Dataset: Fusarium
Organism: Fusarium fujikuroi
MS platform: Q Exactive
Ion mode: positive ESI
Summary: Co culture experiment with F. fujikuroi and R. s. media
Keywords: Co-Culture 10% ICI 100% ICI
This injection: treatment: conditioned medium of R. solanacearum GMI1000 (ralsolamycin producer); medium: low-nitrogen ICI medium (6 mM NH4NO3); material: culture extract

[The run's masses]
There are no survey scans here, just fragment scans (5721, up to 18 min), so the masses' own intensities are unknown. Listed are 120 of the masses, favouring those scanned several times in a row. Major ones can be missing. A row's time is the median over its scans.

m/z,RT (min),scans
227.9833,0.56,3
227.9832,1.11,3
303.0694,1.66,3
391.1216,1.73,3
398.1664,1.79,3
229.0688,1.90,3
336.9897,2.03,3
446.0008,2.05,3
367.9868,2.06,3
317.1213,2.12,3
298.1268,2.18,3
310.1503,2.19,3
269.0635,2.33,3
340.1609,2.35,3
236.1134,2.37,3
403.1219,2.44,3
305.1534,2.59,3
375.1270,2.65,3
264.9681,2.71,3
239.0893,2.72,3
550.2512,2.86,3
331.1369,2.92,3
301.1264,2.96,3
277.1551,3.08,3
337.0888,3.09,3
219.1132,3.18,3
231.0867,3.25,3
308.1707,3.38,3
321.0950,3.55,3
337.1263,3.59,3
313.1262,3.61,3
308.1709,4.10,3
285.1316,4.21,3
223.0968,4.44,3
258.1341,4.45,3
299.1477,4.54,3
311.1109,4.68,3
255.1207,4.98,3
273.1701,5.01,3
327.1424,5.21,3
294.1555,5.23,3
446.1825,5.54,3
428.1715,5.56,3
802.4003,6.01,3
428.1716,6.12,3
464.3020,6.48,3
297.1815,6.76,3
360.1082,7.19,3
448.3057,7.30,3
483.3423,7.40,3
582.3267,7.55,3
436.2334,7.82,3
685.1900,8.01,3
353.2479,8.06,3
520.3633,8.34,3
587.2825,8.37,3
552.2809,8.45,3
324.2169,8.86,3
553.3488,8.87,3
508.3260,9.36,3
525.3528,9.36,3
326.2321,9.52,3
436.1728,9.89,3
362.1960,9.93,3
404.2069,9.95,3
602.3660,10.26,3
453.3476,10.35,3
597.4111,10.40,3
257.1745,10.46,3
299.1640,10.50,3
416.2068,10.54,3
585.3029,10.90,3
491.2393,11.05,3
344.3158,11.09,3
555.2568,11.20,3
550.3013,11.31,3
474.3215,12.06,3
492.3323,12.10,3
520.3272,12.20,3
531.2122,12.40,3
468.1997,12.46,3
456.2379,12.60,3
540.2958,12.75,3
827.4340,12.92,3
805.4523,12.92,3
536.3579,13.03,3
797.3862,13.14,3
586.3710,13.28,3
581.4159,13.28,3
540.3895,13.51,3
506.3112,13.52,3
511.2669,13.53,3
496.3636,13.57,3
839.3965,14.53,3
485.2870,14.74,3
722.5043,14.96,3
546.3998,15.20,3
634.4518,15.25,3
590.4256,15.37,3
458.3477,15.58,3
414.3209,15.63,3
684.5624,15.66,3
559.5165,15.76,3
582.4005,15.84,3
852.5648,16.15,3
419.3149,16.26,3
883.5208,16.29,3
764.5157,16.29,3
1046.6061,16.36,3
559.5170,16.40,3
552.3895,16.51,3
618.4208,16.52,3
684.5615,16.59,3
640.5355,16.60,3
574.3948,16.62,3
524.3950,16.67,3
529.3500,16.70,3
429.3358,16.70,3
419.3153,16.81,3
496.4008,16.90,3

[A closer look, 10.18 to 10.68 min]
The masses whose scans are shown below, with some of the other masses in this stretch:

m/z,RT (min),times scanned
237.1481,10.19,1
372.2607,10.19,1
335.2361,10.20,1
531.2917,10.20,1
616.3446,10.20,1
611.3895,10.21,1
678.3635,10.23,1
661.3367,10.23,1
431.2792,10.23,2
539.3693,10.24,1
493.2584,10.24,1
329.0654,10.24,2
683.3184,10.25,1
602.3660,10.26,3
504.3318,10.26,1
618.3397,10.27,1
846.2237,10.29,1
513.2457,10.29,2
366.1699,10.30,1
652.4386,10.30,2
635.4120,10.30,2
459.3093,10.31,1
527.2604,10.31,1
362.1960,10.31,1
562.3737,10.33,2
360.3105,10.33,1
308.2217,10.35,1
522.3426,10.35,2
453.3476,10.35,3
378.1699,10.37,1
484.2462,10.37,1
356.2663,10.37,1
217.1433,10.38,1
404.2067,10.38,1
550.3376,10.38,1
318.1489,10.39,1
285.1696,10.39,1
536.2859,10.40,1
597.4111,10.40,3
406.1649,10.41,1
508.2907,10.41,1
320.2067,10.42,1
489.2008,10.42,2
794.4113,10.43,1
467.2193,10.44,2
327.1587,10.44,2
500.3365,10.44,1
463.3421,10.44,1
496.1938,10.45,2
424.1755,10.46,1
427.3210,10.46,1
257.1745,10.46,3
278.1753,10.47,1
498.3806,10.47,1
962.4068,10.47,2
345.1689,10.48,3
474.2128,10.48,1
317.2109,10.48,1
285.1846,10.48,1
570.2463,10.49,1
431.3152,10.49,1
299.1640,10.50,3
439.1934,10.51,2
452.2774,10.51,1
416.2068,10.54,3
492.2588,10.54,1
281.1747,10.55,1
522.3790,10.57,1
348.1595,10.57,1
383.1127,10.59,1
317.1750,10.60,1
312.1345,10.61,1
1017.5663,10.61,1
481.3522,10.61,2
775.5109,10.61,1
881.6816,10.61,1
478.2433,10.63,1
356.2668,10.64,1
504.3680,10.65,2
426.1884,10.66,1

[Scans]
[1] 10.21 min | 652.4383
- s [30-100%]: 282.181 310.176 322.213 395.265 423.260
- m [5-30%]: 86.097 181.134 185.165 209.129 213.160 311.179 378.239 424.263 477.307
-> Ion C32H58N7O7+, likely [M+NH4]+ of C32H54N6O7; structure open.
Peak assignments: 395.265: C20H35N4O4+ | 378.239: C20H32N3O4+ | 322.213: C17H28N3O3+ | 310.176: C15H24N3O4+ | 282.181: C14H24N3O3+ | 213.160: C11H21N2O2+ | 209.129: C11H17N2O2+ | 185.165: C10H21N2O+ | 181.134: C10H17N2O+ | 86.097: C5H12N+

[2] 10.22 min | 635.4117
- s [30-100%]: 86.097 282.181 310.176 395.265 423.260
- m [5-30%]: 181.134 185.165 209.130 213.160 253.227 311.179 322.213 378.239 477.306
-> Elutes with scan 1, and together they fit one molecule, C32H54N6O7, as [M+NH4]+ there and [M+H]+ here. That would make the ion C32H55N6O7+.
Peak assignments: 423.260: C21H35N4O5+ | 395.265: C20H35N4O4+ | 322.213: C17H28N3O3+ | 310.176: C15H24N3O4+ | 282.181: C14H24N3O3+ | 253.227: C15H29N2O+ | 213.160: C11H21N2O2+ | 209.130: C11H17N2O2+ | 185.165: C10H21N2O+ | 181.134: C10H17N2O+ | 86.097: C5H12N+

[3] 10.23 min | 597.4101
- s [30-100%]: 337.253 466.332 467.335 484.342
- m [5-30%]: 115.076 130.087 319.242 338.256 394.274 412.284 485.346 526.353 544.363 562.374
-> Ion C32H57N2O8+, likely [M+NH4]+ of C32H53NO8; structure open.
Peak assignments: 562.374: C32H52NO7+ loss of H2O + NH3 | 544.363: C32H50NO6+ loss of 2 H2O + NH3 | 526.353: C32H48NO5+ | 484.342: C30H46NO4+ | 466.332: C30H44NO3+ | 412.284: C23H40O6+• | 394.274: C23H38O5+• | 319.242: C24H31+ | 130.087: C6H12NO2+ | 115.076: C6H11O2+

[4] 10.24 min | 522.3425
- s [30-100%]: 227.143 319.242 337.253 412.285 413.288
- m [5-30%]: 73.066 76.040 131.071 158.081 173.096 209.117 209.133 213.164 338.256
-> Ion C29H48NO7+, likely [M+H]+ of C29H47NO7; structure open. Class: Steroids and steroid derivatives.
Peak assignments: 412.285: C26H38NO3+ | 227.143: C16H19O+ | 213.164: C16H21+ | 209.133: C16H17+ | 173.096: C12H13O+ | 158.081: C7H12NO3+ | 131.071: C6H11O3+ | 76.040: C2H6NO2+ | 73.066: C4H9O+

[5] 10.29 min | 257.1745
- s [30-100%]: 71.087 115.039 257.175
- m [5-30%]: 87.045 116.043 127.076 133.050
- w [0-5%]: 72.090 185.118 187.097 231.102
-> Ion formula C14H25O4+; adduct and structure open.
Peak assignments: 257.175: precursor | 133.050: C5H9O4+ | 127.076: C7H11O2+ | 115.039: C5H7O3+ | 87.045: C4H7O2+ | 71.087: C5H11+

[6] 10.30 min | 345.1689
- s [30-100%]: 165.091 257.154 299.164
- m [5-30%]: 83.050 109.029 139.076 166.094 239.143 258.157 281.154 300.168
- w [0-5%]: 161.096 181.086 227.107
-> Ion formula C20H25O5+; adduct and structure open.
Peak assignments: 299.164: C19H23O3+ loss of CH2O2 | 281.154: C19H21O2+ loss of CH2O2 + H2O | 257.154: C17H21O2+ loss of C3H4O3 | 239.143: C17H19O+ | 227.107: C15H15O2+ | 181.086: C10H13O3+ | 165.091: C10H13O2+ | 161.096: C11H13O+ | 139.076: C8H11O2+ | 109.029: C6H5O2+ | 83.050: C5H7O+

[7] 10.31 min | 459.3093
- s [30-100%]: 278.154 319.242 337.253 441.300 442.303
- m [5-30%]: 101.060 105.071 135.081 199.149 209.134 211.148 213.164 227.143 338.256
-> [M+H-2H2O]+ of C28H46O7; a weak lead is CCOC(=O)COC(=O)CCC(C)C1CCC2C3C(O)CC4CC(O)CCC4(C)C3CC(O)C12C or something close to it.
Ranked candidates for C28H46O7 [M+H-2H2O]+: CCOC(=O)COC(=O)CCC(C)C1CCC2C3C(O)CC4CC(O)CCC4(C)C3CC(O)C12C: 0.29 | other: 0.71
Peak assignments: 441.300: C28H41O4+ loss of H2O | 337.253: C24H33O+ | 227.143: C16H19O+ | 213.164: C16H21+ | 211.148: C16H19+ | 209.134: C16H17+ | 199.149: C15H19+ | 135.081: C9H11O+ | 105.071: C8H9+ | 101.060: C5H9O2+

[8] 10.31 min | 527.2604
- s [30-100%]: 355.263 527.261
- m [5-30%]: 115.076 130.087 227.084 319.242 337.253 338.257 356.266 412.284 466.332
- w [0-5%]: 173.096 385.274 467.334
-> Tentative composition C28H40NaO8+.
Peak assignments: 527.261: precursor | 319.242: C24H31+ | 173.096: C12H13O+ | 115.076: C6H11O2+

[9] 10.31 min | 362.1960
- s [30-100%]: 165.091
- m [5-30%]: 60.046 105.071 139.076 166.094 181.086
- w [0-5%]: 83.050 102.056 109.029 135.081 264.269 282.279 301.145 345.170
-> Ion formula C20H28NO5+; adduct and structure open. May be an in-source fragment.
Peak assignments: 181.086: C10H13O3+ | 165.091: C10H13O2+ | 139.076: C8H11O2+ | 105.071: C8H9+

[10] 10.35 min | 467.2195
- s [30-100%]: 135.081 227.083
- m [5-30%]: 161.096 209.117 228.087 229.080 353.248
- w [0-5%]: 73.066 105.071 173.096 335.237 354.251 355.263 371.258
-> Ion C25H36ClO6+, likely [M+H]+ of C25H35ClO6; structure open.
Ranked candidates for C25H35ClO6 [M+H]+: CC(C)(c1ccc(OCC(O)CCl)cc1)c1ccc(OCC(O)COCCCCO)cc1: 0.16 | CCOCCOCC(O)COc1ccc(C(C)(C)c2ccc(OCC(O)CCl)cc2)cc1 (in silico): 0.03 | COCC(C)OCC(O)COc1ccc(C(C)(C)c2ccc(OCC(O)CCl)cc2)cc1 (in silico): 0.03 | other: 0.78
Peak assignments: 355.263: C24H35O2+ | 353.248: C24H33O2+ | 335.237: C24H31O+ | 227.083: C12H16ClO2+ | 209.117: C12H17O3+ | 161.096: C11H13O+ | 135.081: C9H11O+

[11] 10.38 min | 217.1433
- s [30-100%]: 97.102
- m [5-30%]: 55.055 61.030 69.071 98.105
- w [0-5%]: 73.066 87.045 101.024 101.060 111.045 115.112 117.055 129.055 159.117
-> Ion C11H21O4+, likely [M+H]+ of C11H20O4; structure open.
Peak assignments: 101.060: C5H9O2+ | 101.024: C4H5O3+ | 97.102: C7H13+ | 69.071: C5H9+ | 61.030: C2H5O2+ | 55.055: C4H7+

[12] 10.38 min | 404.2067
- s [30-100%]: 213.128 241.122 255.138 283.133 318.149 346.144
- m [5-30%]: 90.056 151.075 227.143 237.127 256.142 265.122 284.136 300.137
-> Ion C22H30NO6+, likely [M+H]+ of C22H29NO6; structure open.
Peak assignments: 346.144: C19H22O6+• | 318.149: C21H20NO2+ | 300.137: C18H20O4+• | 283.133: C18H19O3+ | 255.138: C17H19O2+ | 241.122: C16H17O2+ | 237.127: C17H17O+ | 227.143: C16H19O+ | 213.128: C15H17O+ | 151.075: C9H11O2+ | 90.056: C3H8NO2+

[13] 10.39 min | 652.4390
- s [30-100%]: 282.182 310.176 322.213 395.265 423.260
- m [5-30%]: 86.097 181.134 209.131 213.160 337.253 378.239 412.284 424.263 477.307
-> Ion C32H58N7O7+, likely [M+NH4]+ of C32H54N6O7; structure open.
Peak assignments: 395.265: C20H35N4O4+ | 378.239: C20H32N3O4+ | 337.253: C24H33O+ | 322.213: C17H28N3O3+ | 310.176: C15H24N3O4+ | 282.182: C14H24N3O3+ | 213.160: C11H21N2O2+ | 181.134: C10H17N2O+ | 86.097: C5H12N+

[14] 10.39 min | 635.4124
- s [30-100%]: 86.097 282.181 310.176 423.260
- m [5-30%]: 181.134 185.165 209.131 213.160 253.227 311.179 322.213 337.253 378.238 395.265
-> Comes out with scan 1, and the two masses fit one molecule, C32H54N6O7, as [M+NH4]+ there and [M+H]+ here. So this ion is probably C32H55N6O7+.
Peak assignments: 423.260: C21H35N4O5+ | 395.265: C20H35N4O4+ | 337.253: C24H33O+ | 322.213: C17H28N3O3+ | 310.176: C15H24N3O4+ | 282.181: C14H24N3O3+ | 213.160: C11H21N2O2+ | 185.165: C10H21N2O+ | 181.134: C10H17N2O+ | 86.097: C5H12N+

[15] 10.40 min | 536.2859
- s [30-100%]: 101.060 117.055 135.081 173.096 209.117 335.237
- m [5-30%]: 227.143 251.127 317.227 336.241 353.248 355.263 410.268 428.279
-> Formula candidates: C28H42NO9+ 0.75. Under C28H42NO9+: assigned product ions: 428.279 C26H38NO4+, 355.263 C24H35O2+, 353.248 C24H33O2+, 335.237 C24H31O+, 251.127 C14H19O4+, 227.143 C16H19O+, 209.117 C12H17O3+, 173.096 C12H13O+, 135.081 C9H11O+, 117.055 C5H9O3+, 101.060 C5H9O2+.

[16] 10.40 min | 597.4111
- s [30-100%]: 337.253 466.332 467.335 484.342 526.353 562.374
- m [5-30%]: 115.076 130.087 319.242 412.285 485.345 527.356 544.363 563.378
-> Ion C32H57N2O8+, likely [M+NH4]+ of C32H53NO8; structure open.
Peak assignments: 562.374: C32H52NO7+ loss of H2O + NH3 | 544.363: C32H50NO6+ loss of 2 H2O + NH3 | 526.353: C32H48NO5+ | 484.342: C30H46NO4+ | 466.332: C30H44NO3+ | 412.285: C23H40O6+• | 319.242: C24H31+ | 130.087: C6H12NO2+ | 115.076: C6H11O2+

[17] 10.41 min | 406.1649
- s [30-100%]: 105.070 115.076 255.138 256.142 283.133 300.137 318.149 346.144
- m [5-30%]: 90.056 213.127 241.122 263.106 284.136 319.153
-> Precursor loses C2H4O2 to 346.144. Fragments with one fitting formula: 115.076 C6H11O2+, 105.070 C8H9+, 90.056 C3H8NO2+.

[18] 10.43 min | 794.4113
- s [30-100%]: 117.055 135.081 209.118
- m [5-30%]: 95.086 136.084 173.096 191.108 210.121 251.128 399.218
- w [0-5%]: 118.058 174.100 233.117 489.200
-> Ion C44H60NO12+, likely [M+NH4]+ of C44H56O12; structure open.
Ranked candidates for C44H56O12 [M+NH4]+: CC(=O)OCC(O)COc1ccc(C(C)(C)c2ccc(OCC(O)COc3ccc(C(C)(C)c4ccc(OCC(O)COCC(O)CO)cc4)cc3)cc2)cc1 (in silico): 0.12 | other: 0.88
Peak assignments: 399.218: C24H31O5+ | 251.128: C14H19O4+ | 209.118: C12H17O3+ | 191.108: C12H15O2+ | 173.096: C12H13O+ | 135.081: C9H11O+ | 117.055: C5H9O3+ | 95.086: C7H11+

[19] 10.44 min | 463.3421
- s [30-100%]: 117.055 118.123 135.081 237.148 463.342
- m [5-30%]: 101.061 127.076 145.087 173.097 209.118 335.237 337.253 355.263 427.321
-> Ion formula C28H47O5+; adduct and structure open.
Ranked candidates for C28H46O5 [M+H]+: Hippuristanol, CC1CC2(OC3CC4C5CCC6CC(O)CCC6(C)C5C(O)CC4(C)C3C2(C)O)OC1(C)C: 0.10 | other: 0.90
Peak assignments: 463.342: precursor | 427.321: C28H43O3+ loss of 2 H2O | 237.148: C14H21O3+ | 209.118: C12H17O3+ | 173.097: C12H13O+ | 145.087: C7H13O3+ | 135.081: C9H11O+ | 127.076: C7H11O2+ | 117.055: C5H9O3+ | 101.061: C5H9O2+

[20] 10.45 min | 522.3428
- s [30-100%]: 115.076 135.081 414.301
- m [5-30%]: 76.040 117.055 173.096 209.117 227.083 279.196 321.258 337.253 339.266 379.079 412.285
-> Tentative composition C29H48NO7+.
Peak assignments: 414.301: C26H40NO3+ | 412.285: C26H38NO3+ | 279.196: C17H27O3+ | 209.117: C12H17O3+ | 173.096: C12H13O+ | 135.081: C9H11O+ | 117.055: C5H9O3+ | 115.076: C6H11O2+

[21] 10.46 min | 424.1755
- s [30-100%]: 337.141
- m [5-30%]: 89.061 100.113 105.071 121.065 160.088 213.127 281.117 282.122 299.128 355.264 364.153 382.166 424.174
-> Tentative composition C24H26NO6+. This ion alone may not settle the call.

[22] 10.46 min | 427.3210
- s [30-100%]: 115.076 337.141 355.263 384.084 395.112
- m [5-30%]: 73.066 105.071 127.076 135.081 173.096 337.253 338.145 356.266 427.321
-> Ion formula C28H43O3+; adduct and structure open. A better scan would help confirm this.
Peak assignments: 427.321: precursor | 355.263: C24H35O2+ loss of C4H8O | 337.253: C24H33O+ loss of C4H10O2 | 173.096: C12H13O+ | 135.081: C9H11O+ | 127.076: C7H11O2+ | 115.076: C6H11O2+ | 105.071: C8H9+ | 73.066: C4H9O+

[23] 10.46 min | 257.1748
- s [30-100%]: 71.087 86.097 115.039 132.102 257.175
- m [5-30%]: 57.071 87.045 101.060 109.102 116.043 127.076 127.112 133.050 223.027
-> Fragments with one fitting formula: 127.112 C8H15O+, 127.076 C7H11O2+, 115.039 C5H7O3+, 109.102 C8H13+, 101.060 C5H9O2+, 87.045 C4H7O2+, 86.097 C5H12N+. Commonly read as 86.097 (leucine or isoleucine immonium), though other structures fit.

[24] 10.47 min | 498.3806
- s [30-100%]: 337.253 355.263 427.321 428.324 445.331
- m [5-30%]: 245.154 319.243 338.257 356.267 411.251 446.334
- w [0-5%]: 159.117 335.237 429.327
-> [M+NH4]+ of C28H48O6; probably CCC(O)COC(=O)CCC(C)C1CCC2C3C(O)CC4CC(O)CCC4(C)C3CC(O)C12C or a near isomer.

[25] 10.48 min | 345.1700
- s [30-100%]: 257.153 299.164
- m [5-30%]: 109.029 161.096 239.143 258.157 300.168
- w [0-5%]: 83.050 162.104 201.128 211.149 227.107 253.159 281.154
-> Ion formula C20H25O5+; adduct and structure open.
Peak assignments: 299.164: C19H23O3+ loss of CH2O2 | 281.154: C19H21O2+ loss of CH2O2 + H2O | 257.153: C17H21O2+ loss of C3H4O3 | 239.143: C17H19O+ | 227.107: C15H15O2+ | 161.096: C11H13O+ | 109.029: C6H5O2+

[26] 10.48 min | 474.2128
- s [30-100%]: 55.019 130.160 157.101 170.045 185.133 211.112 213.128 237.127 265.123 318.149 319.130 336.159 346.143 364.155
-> Ion C25H32NO8+, likely [M+H]+ of C25H31NO8; structure open.
Ranked candidates for C25H31NO8 [M+H]+: CC=C(C=C(C)C=C(C)C=CC=C(C)C(=O)C12OC1C(O)(CCOC(C)=O)NC2=O)C(=O)OC (in silico): 0.10 | other: 0.90
Peak assignments: 364.155: C22H22NO4+ | 346.143: C22H20NO3+ | 336.159: C21H22NO3+ | 265.123: C18H17O2+ | 237.127: C17H17O+ | 213.128: C15H17O+ | 211.112: C15H15O+ | 185.133: C14H17+ | 170.045: C7H8NO4+ | 157.101: C12H13+ | 130.160: C8H20N+ | 55.019: C3H3O+

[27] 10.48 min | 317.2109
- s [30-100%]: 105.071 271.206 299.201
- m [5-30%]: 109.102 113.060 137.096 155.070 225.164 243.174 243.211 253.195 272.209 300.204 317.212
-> Ion formula C20H29O3+; adduct and structure open.
Peak assignments: 317.212: precursor | 299.201: C20H27O2+ loss of H2O | 271.206: C19H27O+ loss of CH2O2 | 253.195: C19H25+ loss of CH2O2 + H2O | 243.211: C18H27+ loss of C2H2O3 | 243.174: C17H23O+ loss of C3H6O2 | 225.164: C17H21+ loss of C3H8O3 | 155.070: C8H11O3+ | 137.096: C9H13O+ | 113.060: C6H9O2+ | 109.102: C8H13+ | 105.071: C8H9+

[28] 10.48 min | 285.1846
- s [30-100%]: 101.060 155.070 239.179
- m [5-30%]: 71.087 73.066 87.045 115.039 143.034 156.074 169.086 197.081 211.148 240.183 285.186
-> Ion formula C19H25O2+; adduct and structure open.
Peak assignments: 285.186: precursor | 239.179: C18H23+ loss of CH2O2 | 211.148: C16H19+ loss of C3H6O2 | 101.060: C5H9O2+ | 87.045: C4H7O2+ | 73.066: C4H9O+ | 71.087: C5H11+

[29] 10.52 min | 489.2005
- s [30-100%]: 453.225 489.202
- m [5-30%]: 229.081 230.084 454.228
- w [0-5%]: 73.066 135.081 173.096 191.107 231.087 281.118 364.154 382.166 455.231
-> Elutes with scan 10, and together they fit one molecule, C25H35ClO6, as [M+H]+ there and [M+Na]+ here. That would make the ion C25H35ClNaO6+.
Ranked candidates for C25H35ClO6 [M+Na]+: CC(C)(c1ccc(OCC(O)CO)cc1)c1ccc(OCC(O)COCCCCCl)cc1 (in silico): 0.12 | CC(C)(c1ccc(OCC(O)CCl)cc1)c1ccc(OCC(O)COCCCCO)cc1: 0.11 | other: 0.77
Peak assignments: 489.202: precursor | 453.225: C25H34NaO6+ loss of HCl | 135.081: C9H11O+ | 73.066: C4H9O+

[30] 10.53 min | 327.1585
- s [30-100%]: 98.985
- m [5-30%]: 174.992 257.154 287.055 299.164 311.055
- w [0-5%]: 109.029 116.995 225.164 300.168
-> Ion formula C20H23O4+; adduct and structure open. A better scan would help confirm this. Much of the strong signal is not assigned to this ion.

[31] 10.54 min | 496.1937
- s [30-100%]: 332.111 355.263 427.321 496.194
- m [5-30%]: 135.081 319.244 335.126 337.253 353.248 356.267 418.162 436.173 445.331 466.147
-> Ion C25H31NNaO8+, likely [M+Na]+ of C25H31NO8; structure open.

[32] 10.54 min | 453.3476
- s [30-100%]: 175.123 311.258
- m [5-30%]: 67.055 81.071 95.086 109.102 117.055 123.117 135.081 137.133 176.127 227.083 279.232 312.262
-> Tentative composition C29H45N2O2+.
Peak assignments: 279.232: C18H31O2+ | 175.123: C11H15N2+ | 137.133: C10H17+ | 135.081: C9H11O+ | 123.117: C9H15+ | 109.102: C8H13+ | 95.086: C7H11+ | 81.071: C6H9+ | 67.055: C5H7+

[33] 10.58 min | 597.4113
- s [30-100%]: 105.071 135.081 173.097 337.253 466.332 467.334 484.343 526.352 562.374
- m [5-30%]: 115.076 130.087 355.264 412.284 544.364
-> Ion C32H57N2O8+, likely [M+NH4]+ of C32H53NO8; structure open. Class: Steroids and steroid derivatives.
Peak assignments: 562.374: C32H52NO7+ loss of H2O + NH3 | 544.364: C32H50NO6+ loss of 2 H2O + NH3 | 484.343: C30H46NO4+ | 466.332: C30H44NO3+ | 412.284: C23H40O6+• | 173.097: C12H13O+ | 135.081: C9H11O+ | 130.087: C6H12NO2+ | 115.076: C6H11O2+ | 105.071: C8H9+

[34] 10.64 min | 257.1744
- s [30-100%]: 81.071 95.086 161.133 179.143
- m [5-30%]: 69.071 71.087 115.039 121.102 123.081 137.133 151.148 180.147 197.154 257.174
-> Ion C14H25O4+, likely [M+H]+ of C14H24O4; structure open.
Peak assignments: 257.174: precursor | 197.154: C12H21O2+ loss of C2H4O2 | 179.143: C12H19O+ loss of C2H6O3 | 161.133: C12H17+ | 151.148: C11H19+ | 137.133: C10H17+ | 123.081: C8H11O+ | 121.102: C9H13+ | 115.039: C5H7O3+ | 95.086: C7H11+ | 81.071: C6H9+ | 71.087: C5H11+ | 69.071: C5H9+

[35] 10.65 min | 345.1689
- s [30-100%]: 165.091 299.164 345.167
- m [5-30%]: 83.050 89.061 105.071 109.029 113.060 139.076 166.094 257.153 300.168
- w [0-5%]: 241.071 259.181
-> Ion formula C20H25O5+; adduct and structure open.
Peak assignments: 345.167: precursor | 299.164: C19H23O3+ loss of CH2O2 | 257.153: C17H21O2+ loss of C3H4O3 | 165.091: C10H13O2+ | 139.076: C8H11O2+ | 113.060: C6H9O2+ | 109.029: C6H5O2+ | 105.071: C8H9+ | 83.050: C5H7O+

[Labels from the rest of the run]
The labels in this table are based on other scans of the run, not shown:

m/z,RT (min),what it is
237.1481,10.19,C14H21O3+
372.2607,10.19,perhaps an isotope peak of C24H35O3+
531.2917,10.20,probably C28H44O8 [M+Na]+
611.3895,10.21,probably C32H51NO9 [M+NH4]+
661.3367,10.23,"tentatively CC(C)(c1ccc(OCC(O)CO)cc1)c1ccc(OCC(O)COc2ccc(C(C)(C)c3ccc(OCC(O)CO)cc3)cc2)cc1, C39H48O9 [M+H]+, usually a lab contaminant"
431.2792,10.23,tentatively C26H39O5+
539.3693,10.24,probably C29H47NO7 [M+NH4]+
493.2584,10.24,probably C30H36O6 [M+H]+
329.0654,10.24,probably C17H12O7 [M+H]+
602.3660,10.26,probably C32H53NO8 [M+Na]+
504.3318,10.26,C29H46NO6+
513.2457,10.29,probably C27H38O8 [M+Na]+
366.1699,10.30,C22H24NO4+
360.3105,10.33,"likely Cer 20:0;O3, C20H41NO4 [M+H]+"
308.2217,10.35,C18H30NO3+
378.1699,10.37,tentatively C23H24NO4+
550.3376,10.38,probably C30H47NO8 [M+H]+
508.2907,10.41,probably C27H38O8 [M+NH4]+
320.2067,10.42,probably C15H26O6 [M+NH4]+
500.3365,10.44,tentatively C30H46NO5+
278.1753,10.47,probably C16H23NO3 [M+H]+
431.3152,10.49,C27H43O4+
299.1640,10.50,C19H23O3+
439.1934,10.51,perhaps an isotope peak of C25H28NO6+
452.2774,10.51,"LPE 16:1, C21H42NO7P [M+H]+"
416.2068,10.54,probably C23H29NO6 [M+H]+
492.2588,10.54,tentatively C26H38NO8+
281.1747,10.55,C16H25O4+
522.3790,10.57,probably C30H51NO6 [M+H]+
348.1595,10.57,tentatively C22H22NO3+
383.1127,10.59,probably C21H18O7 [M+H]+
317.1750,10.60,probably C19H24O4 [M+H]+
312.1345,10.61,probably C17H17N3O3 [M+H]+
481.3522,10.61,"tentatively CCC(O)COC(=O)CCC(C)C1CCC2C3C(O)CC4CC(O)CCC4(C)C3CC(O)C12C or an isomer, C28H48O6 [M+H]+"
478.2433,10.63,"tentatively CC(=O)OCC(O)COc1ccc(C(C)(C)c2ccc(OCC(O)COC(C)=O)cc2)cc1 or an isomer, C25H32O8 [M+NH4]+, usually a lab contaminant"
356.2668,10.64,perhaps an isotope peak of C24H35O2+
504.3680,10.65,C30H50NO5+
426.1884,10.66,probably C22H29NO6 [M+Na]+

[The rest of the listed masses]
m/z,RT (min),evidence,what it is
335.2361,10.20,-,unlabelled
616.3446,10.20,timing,probably [M+Na]+ of the molecule that gives 611.3895 (C32H51NO9)
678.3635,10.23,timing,"probably [M+NH4]+ of the molecule that gives 661.3367 (C39H48O9), usually a lab contaminant"
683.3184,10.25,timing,"probably [M+Na]+ of the molecule that gives 661.3367 (C39H48O9), usually a lab contaminant"
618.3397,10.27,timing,probably [M+K]+ of the molecule that gives 602.3660 (C32H53NO8)
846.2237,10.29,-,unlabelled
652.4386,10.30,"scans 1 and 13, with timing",probably [M+NH4]+ of the molecule that gives 635.4120 (C32H54N6O7)
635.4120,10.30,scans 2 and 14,probably C32H54N6O7 [M+H]+
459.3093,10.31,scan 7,"tentatively CCOC(=O)COC(=O)CCC(C)C1CCC2C3C(O)CC4CC(O)CCC4(C)C3CC(O)C12C or an isomer, C28H46O7 [M+H-2H2O]+"
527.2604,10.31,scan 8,tentatively C28H40NaO8+
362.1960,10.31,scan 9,C20H28NO5+
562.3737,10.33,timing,probably [M+H-H2O]+ of the molecule that gives 597.4111 (C32H53NO8)
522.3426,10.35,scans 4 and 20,probably C29H47NO7 [M+H]+
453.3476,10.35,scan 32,tentatively C29H45N2O2+
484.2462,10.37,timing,probably [M+NH4]+ of the molecule that gives 467.2193 (C25H35ClO6)
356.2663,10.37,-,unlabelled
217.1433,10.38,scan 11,probably C11H20O4 [M+H]+
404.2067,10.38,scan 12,probably C22H29NO6 [M+H]+
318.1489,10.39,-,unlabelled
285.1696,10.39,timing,probably [M+H-H2O]+ of the molecule that gives 320.2067 (C15H26O6)
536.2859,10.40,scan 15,unlabelled
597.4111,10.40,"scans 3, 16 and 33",probably C32H53NO8 [M+NH4]+
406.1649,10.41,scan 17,unlabelled
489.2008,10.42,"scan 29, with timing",probably [M+Na]+ of the molecule that gives 467.2193 (C25H35ClO6)
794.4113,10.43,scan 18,probably C44H56O12 [M+NH4]+
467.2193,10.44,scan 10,probably C25H35ClO6 [M+H]+
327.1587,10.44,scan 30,probably C20H23O4+ (the spectrum may be mixed)
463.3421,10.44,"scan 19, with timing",probably [M+H-H2O]+ of the molecule that gives 498.3806 (C28H48O6)
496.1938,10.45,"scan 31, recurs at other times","probably C25H31NO8 [M+Na]+ (perhaps background, or a peak's tail)"
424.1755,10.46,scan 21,tentatively C24H26NO6+
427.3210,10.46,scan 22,probably C28H43O3+
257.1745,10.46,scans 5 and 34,probably C14H24O4 [M+H]+
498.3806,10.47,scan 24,"likely CCC(O)COC(=O)CCC(C)C1CCC2C3C(O)CC4CC(O)CCC4(C)C3CC(O)C12C or an isomer, C28H48O6 [M+NH4]+"
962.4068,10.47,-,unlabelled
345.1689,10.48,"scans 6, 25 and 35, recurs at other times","C20H25O5+ (perhaps background, or a peak's tail)"
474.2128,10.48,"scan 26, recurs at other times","probably C25H31NO8 [M+H]+ (perhaps background, or a peak's tail)"
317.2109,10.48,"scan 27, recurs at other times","C20H29O3+ (perhaps background, or a peak's tail)"
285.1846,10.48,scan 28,C19H25O2+
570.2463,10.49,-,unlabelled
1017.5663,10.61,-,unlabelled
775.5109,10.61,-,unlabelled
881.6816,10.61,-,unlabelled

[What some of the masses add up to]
- At 10.21 min, 2 masses probably come from one molecule, C32H51NO9: 611.3895 [M+NH4]+ and 616.3446 [M+Na]+.
- At 10.23 min, 3 masses probably come from one molecule, tentatively CC(C)(c1ccc(OCC(O)CO)cc1)c1ccc(OCC(O)COc2ccc(C(C)(C)c3ccc(OCC(O)CO)cc3)cc2)cc1 (C39H48O9), usually a lab contaminant: 661.3367 [M+H]+, 683.3184 [M+Na]+ and 678.3635 [M+NH4]+.
- At 10.26 min, 2 masses probably come from one molecule, C32H53NO8: 602.3660 [M+Na]+ and 618.3397 [M+K]+.
- At 10.30 min, 2 masses probably come from one molecule, C32H54N6O7: 635.4120 [M+H]+ and 652.4386 [M+NH4]+.
- At 10.40 min, 2 masses probably come from one molecule, C32H53NO8: 597.4111 [M+NH4]+ and 562.3737 [M+H-H2O]+.
- At 10.42 min, 2 masses probably come from one molecule, C15H26O6: 320.2067 [M+NH4]+ and 285.1696 [M+H-H2O]+.
- At 10.44 min, 3 masses probably come from one molecule, C25H35ClO6: 467.2193 [M+H]+, 489.2008 [M+Na]+ and 484.2462 [M+NH4]+.
- At 10.47 min, 2 masses probably come from one molecule, likely CCC(O)COC(=O)CCC(C)C1CCC2C3C(O)CC4CC(O)CCC4(C)C3CC(O)C12C or an isomer (C28H48O6): 498.3806 [M+NH4]+ and 463.3421 [M+H-H2O]+.